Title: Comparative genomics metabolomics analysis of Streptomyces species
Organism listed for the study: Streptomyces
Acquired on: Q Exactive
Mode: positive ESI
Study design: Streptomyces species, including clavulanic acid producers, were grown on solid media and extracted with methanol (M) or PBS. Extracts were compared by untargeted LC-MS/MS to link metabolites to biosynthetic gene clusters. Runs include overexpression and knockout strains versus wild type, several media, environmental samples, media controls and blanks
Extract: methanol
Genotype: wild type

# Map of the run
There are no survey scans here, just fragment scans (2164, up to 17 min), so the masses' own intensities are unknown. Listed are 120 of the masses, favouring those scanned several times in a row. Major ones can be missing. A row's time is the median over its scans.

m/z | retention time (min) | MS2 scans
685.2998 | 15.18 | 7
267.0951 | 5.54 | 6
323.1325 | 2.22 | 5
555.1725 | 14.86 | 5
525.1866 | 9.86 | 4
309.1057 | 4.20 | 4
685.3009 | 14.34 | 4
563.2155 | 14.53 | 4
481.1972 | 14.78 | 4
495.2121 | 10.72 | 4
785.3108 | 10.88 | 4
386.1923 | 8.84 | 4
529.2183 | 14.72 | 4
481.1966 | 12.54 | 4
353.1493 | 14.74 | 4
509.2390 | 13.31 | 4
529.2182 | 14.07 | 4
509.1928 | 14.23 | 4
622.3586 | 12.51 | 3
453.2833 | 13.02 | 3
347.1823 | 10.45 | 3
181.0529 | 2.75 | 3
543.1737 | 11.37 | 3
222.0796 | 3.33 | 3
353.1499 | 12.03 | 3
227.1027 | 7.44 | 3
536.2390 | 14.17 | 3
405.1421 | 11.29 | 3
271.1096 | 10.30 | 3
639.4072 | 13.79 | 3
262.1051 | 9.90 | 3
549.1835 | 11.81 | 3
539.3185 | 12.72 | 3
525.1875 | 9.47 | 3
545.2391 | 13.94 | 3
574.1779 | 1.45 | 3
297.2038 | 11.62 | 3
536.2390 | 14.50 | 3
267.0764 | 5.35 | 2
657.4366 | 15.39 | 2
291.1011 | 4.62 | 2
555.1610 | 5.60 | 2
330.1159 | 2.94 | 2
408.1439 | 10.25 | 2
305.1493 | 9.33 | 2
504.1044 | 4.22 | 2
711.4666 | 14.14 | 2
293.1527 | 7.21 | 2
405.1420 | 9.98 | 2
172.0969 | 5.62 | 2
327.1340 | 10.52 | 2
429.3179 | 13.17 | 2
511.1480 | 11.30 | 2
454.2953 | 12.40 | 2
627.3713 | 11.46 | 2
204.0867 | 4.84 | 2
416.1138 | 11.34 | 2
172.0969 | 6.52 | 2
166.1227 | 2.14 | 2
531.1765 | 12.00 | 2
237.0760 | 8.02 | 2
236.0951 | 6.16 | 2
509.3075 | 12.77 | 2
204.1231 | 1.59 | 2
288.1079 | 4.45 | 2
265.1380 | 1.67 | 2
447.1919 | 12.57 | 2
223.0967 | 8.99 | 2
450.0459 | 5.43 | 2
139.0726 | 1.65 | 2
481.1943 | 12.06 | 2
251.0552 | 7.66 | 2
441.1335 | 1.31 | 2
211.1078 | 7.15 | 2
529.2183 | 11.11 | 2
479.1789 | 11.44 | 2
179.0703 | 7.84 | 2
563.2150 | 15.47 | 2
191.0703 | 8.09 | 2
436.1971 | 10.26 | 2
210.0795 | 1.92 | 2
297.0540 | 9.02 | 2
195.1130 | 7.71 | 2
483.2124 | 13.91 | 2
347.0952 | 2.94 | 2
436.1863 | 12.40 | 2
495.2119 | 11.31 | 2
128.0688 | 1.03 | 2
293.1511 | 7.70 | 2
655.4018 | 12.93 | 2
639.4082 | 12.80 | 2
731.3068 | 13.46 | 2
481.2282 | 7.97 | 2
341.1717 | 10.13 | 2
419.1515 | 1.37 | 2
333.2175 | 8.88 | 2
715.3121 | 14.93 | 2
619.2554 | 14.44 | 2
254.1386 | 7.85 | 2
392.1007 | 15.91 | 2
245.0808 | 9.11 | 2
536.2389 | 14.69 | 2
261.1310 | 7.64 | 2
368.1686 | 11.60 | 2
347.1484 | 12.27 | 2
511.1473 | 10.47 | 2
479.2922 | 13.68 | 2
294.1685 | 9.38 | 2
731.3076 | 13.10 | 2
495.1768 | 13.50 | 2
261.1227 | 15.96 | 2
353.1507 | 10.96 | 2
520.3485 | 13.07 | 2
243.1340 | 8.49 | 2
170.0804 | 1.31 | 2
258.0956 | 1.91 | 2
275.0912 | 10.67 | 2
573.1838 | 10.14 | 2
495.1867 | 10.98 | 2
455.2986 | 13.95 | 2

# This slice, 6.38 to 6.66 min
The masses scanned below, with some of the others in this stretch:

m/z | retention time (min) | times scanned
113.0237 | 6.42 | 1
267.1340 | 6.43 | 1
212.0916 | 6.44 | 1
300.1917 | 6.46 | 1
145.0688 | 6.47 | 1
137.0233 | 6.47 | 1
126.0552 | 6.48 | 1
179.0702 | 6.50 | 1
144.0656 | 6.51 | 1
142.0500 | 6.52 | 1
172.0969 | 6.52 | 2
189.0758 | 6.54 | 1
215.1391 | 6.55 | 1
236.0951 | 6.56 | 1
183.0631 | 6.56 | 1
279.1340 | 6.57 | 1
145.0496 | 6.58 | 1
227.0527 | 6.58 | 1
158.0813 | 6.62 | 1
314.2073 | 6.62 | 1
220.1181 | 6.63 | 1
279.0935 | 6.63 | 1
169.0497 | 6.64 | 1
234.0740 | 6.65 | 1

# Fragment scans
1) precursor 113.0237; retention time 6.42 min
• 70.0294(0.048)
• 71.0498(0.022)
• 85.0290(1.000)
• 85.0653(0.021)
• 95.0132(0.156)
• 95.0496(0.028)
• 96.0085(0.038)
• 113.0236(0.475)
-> Precursor loses H2O to 95.0132, CO to 85.0290. Best ion formula, uncertain: C5H5O3+. (p = 0.53)

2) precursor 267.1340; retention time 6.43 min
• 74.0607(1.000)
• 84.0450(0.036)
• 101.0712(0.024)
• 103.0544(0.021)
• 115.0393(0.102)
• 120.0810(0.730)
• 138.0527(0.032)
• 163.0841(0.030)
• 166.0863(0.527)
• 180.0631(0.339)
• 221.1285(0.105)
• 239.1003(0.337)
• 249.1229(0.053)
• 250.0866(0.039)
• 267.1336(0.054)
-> Precursor loses CH2O2 to 221.1285. Fragment formulas: 120.0810 C8H10N+, 74.0607 C3H8NO+. [M+H]+ of C13H18N2O4; probably H-Thr-Phe-OH, CC(O)C(N)C(=O)NC(Cc1ccccc1)C(=O)O or a near isomer. (p = 0.89)

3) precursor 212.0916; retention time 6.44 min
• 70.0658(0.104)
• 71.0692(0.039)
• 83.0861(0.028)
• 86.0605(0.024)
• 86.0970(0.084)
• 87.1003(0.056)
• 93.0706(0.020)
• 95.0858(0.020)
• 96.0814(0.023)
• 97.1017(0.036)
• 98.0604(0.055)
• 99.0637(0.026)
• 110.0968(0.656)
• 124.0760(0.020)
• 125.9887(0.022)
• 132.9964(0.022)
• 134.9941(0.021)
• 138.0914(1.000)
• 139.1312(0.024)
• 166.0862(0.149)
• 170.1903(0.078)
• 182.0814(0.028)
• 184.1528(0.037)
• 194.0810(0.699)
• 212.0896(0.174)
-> Precursor loses H2O to 194.0810, CH2O2 to 166.0862, C2H2O3 to 138.0914. Ion C10H14NO4+, likely [M+H]+ of C10H13NO4; structure open. (p = 0.87)

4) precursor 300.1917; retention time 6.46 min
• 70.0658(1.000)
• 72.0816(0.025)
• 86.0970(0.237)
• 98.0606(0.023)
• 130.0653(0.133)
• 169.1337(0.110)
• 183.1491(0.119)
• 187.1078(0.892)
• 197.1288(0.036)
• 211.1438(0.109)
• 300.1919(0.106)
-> Ion C14H26N3O4+, likely [M+H]+ of C14H25N3O4; structure open. (p = 0.99).
Candidates for C14H25N3O4 [M+H]+, with the chance of each: Ile-Pro-Ala, CCC(C)C(N)C(=O)N1CCCC1C(=O)NC(C)C(=O)O (0.16); Leu-Pro-Ala, CC(C)CC(N)C(=O)N1CCCC1C(=O)NC(C)C(=O)O (0.11); not listed (0.73)

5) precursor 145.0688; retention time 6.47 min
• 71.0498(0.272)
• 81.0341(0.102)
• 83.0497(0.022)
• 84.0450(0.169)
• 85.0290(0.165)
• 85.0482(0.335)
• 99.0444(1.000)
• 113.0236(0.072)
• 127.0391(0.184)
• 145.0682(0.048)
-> Precursor loses C2H4O2 to 85.0482. By mass alone: 71.0498 C4H7O+. No formula scored well. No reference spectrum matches.

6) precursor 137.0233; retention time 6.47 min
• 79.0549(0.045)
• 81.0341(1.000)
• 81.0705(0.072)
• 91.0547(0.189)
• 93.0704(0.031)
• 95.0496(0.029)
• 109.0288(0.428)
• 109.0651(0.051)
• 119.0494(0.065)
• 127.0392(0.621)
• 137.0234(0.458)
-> Fragment formulas: 109.0288 C6H5O2+, 81.0341 C5H5O+. Ion formula C7H5O3+; adduct and structure open. (p = 1.00)

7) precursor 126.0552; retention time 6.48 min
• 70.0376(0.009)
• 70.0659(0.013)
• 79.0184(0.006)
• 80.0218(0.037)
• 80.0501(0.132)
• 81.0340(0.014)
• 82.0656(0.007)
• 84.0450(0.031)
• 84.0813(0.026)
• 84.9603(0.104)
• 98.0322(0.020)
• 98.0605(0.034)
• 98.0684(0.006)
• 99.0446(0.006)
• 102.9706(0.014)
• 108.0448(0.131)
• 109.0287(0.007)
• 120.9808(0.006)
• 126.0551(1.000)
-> Ion C6H8NO2+, likely [M+H]+ of C6H7NO2; structure open. (p = 0.92).
Candidates for C6H7NO2 [M+H]+, with the chance of each: 4-aminobenzene-1,3-diol, Nc1ccc(O)cc1O (0.13); 4-Aminocatechol, Nc1ccc(O)c(O)c1 (0.12); 3-aminobenzene-1,2-diol, Nc1cccc(O)c1O (0.07); 2-aminobenzene-1,3-diol, Nc1c(O)cccc1O (0.05); aminohydroquinone, Nc1cc(O)ccc1O (0.04); not listed (0.59)

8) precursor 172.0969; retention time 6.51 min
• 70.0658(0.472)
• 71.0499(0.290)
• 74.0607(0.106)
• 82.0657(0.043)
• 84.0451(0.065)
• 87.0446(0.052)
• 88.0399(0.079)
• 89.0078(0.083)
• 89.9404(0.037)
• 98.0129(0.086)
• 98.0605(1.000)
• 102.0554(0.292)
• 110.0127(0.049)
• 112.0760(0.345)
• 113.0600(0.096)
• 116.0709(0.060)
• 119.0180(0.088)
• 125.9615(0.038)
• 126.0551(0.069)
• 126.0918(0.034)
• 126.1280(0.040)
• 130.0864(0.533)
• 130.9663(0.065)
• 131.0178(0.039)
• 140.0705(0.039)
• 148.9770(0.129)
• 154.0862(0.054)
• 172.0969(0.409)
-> Precursor loses C2H2O to 130.0864, C2H4O2 to 112.0760. Ion C8H14NO3+, likely [M+H]+ of C8H13NO3; structure open. (p = 0.84)

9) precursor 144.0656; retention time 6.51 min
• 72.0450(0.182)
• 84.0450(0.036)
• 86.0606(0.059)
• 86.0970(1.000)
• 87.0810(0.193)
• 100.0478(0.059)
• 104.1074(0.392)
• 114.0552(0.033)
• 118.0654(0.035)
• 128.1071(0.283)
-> Ion formula C6H10NO3+; adduct and structure open. This scan alone may not settle the call. Some main peaks are unassigned, so the spectrum may be mixed.

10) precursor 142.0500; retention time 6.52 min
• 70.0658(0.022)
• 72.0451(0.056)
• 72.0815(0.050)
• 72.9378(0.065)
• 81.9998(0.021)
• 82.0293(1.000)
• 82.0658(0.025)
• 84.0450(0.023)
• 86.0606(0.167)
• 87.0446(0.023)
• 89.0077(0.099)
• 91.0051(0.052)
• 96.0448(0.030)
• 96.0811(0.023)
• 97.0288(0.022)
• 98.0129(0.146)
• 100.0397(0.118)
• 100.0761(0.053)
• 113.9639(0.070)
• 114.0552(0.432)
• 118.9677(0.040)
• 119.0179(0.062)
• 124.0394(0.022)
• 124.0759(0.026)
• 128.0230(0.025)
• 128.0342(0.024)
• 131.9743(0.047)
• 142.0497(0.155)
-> Fragments: 114.0552 C5H8NO2+, 100.0397 C4H6NO2+, 86.0606 C4H8NO+, 82.0293 C4H4NO+. Ion formula C6H8NO3+; adduct and structure open. (p = 0.99)

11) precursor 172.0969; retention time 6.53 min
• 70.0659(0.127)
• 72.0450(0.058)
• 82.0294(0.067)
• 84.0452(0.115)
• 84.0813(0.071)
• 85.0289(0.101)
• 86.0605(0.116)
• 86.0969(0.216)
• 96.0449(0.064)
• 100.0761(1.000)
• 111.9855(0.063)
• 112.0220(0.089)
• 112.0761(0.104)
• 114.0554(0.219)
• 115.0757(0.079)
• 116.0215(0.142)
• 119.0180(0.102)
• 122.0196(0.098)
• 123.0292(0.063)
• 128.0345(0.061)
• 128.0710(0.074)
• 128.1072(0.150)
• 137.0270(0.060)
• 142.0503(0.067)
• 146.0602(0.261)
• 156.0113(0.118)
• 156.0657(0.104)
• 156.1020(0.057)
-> Ion formula C8H14NO3+; adduct and structure open. (p = 0.99)

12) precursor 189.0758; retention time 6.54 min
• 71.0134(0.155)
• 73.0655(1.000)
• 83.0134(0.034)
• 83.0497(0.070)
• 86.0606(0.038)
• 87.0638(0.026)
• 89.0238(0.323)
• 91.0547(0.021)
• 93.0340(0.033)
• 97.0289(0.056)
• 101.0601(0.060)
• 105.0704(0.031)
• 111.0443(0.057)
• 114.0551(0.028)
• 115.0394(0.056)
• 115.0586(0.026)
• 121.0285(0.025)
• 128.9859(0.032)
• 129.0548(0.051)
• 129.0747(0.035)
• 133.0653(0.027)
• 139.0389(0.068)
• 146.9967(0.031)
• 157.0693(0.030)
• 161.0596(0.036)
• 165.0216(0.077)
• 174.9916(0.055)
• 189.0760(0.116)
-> Ion formula C8H13O5+; adduct and structure open. (p = 0.99)

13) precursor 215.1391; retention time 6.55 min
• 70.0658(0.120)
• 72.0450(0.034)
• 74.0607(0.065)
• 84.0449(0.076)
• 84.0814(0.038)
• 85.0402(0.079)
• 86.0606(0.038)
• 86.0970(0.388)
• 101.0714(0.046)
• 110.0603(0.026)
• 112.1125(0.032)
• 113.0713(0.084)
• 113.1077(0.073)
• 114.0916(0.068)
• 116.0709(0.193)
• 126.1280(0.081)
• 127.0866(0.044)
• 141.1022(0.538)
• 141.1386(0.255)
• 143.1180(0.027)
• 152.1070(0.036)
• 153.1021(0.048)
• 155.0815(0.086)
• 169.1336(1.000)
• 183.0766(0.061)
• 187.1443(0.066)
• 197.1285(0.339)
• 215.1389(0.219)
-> Ion C10H19N2O3+, likely [M+H]+ of C10H18N2O3; structure open. (p = 0.82)

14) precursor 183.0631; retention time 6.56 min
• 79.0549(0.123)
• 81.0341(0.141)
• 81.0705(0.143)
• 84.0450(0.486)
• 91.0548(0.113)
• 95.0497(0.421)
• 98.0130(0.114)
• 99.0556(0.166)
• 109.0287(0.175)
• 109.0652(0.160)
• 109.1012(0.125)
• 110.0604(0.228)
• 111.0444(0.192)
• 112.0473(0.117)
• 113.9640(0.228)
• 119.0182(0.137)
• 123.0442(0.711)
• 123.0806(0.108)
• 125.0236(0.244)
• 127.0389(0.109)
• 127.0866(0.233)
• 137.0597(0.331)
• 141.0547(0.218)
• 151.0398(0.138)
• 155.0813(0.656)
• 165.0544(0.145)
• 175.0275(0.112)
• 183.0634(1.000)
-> By mass alone: 141.0547 C7H9O3+, 125.0236 C6H5O3+, 111.0444 C6H7O2+, 110.0604 C6H8NO+, 109.0287 C6H5O2+. No formula scored well. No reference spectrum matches.

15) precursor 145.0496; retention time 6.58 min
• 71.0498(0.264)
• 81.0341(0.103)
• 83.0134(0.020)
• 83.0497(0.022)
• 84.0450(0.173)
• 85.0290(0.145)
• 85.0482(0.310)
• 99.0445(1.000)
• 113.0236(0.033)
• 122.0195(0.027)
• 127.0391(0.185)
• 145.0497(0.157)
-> Ion formula C6H9O4+; adduct and structure open. (p = 1.00)

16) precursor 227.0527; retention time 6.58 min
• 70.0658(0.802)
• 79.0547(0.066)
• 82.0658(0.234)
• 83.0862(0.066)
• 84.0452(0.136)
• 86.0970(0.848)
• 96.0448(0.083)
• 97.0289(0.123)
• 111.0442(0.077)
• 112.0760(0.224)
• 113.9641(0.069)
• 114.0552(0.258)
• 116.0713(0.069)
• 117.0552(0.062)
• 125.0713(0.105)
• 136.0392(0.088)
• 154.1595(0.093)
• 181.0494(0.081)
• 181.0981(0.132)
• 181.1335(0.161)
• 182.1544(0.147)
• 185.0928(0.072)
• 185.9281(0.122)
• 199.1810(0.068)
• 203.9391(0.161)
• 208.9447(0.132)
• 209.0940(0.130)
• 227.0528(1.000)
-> By mass alone: 117.0552 C5H9O3+, 111.0442 C6H7O2+, 97.0289 C5H5O2+, 96.0448 C5H6NO+. No formula scored well. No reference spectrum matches.

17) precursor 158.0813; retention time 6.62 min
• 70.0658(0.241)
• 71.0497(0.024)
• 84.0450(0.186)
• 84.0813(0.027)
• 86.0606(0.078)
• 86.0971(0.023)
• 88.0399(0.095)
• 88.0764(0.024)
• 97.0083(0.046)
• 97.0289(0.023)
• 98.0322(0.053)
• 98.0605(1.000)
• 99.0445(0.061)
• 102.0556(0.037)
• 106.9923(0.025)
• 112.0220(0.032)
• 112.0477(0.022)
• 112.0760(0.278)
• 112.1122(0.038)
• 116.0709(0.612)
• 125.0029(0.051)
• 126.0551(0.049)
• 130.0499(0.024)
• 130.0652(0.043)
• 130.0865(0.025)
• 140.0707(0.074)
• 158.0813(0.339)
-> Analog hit: N-acetyl-dl-glutamic acid | CC(=O)NC(CCC(=O)O)C(=O)O | [M+H]+ | delta -31.9898 | -O2. (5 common, 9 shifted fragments) That gives C7H11NO3 ([M+H]+). Most simply two oxygens fewer, position undetermined. Treat the relationship as a lead only.

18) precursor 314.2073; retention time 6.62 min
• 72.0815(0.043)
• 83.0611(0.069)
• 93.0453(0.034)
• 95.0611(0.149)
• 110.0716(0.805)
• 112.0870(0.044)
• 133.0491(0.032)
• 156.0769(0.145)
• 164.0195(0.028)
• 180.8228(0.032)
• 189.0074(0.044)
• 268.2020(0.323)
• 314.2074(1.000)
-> Ion formula C15H28N3O4+; adduct and structure open. (p = 0.99)

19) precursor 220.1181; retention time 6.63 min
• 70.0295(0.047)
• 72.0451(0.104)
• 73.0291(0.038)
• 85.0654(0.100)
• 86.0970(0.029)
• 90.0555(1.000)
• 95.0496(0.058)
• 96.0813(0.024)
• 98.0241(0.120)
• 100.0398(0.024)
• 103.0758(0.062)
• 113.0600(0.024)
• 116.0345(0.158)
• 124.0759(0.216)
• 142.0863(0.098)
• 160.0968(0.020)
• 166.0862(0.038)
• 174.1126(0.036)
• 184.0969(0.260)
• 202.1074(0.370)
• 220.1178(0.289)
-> C9H17NO5, seen as [M+H]+. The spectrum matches pantothenic acid, O=C(NCCC(=O)O)C(O)C(C)(C)CO (MSI level 2).

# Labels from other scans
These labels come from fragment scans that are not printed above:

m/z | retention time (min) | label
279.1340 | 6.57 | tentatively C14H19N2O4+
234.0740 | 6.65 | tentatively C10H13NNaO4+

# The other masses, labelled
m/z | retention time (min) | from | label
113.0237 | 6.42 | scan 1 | tentatively C5H5O3+
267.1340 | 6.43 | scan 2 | likely H-Thr-Phe-OH or an isomer, C13H18N2O4 [M+H]+
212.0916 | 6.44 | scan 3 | probably C10H13NO4 [M+H]+
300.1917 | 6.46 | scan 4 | probably C14H25N3O4 [M+H]+
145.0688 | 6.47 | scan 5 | no label
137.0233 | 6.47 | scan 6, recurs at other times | C7H5O3+ (perhaps background, or a peak's tail)
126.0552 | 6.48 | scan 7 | probably C6H7NO2 [M+H]+
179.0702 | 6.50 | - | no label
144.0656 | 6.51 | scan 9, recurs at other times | probably C6H10NO3+ (the spectrum may be mixed) (perhaps background, or a peak's tail)
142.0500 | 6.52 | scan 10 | C6H8NO3+
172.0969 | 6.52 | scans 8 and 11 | probably C8H13NO3 [M+H]+
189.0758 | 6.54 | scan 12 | C8H13O5+
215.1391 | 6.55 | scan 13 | probably C10H18N2O3 [M+H]+
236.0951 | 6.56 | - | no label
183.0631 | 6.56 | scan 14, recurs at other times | no label (perhaps background, or a peak's tail)
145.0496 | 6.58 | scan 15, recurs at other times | C6H9O4+ (perhaps background, or a peak's tail)
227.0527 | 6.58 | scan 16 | no label
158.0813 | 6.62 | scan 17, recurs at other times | probably C7H11NO3 [M+H]+ (perhaps background, or a peak's tail)
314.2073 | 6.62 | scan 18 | C15H28N3O4+
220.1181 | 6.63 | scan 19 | putatively pantothenic acid, C9H17NO5 [M+H]+
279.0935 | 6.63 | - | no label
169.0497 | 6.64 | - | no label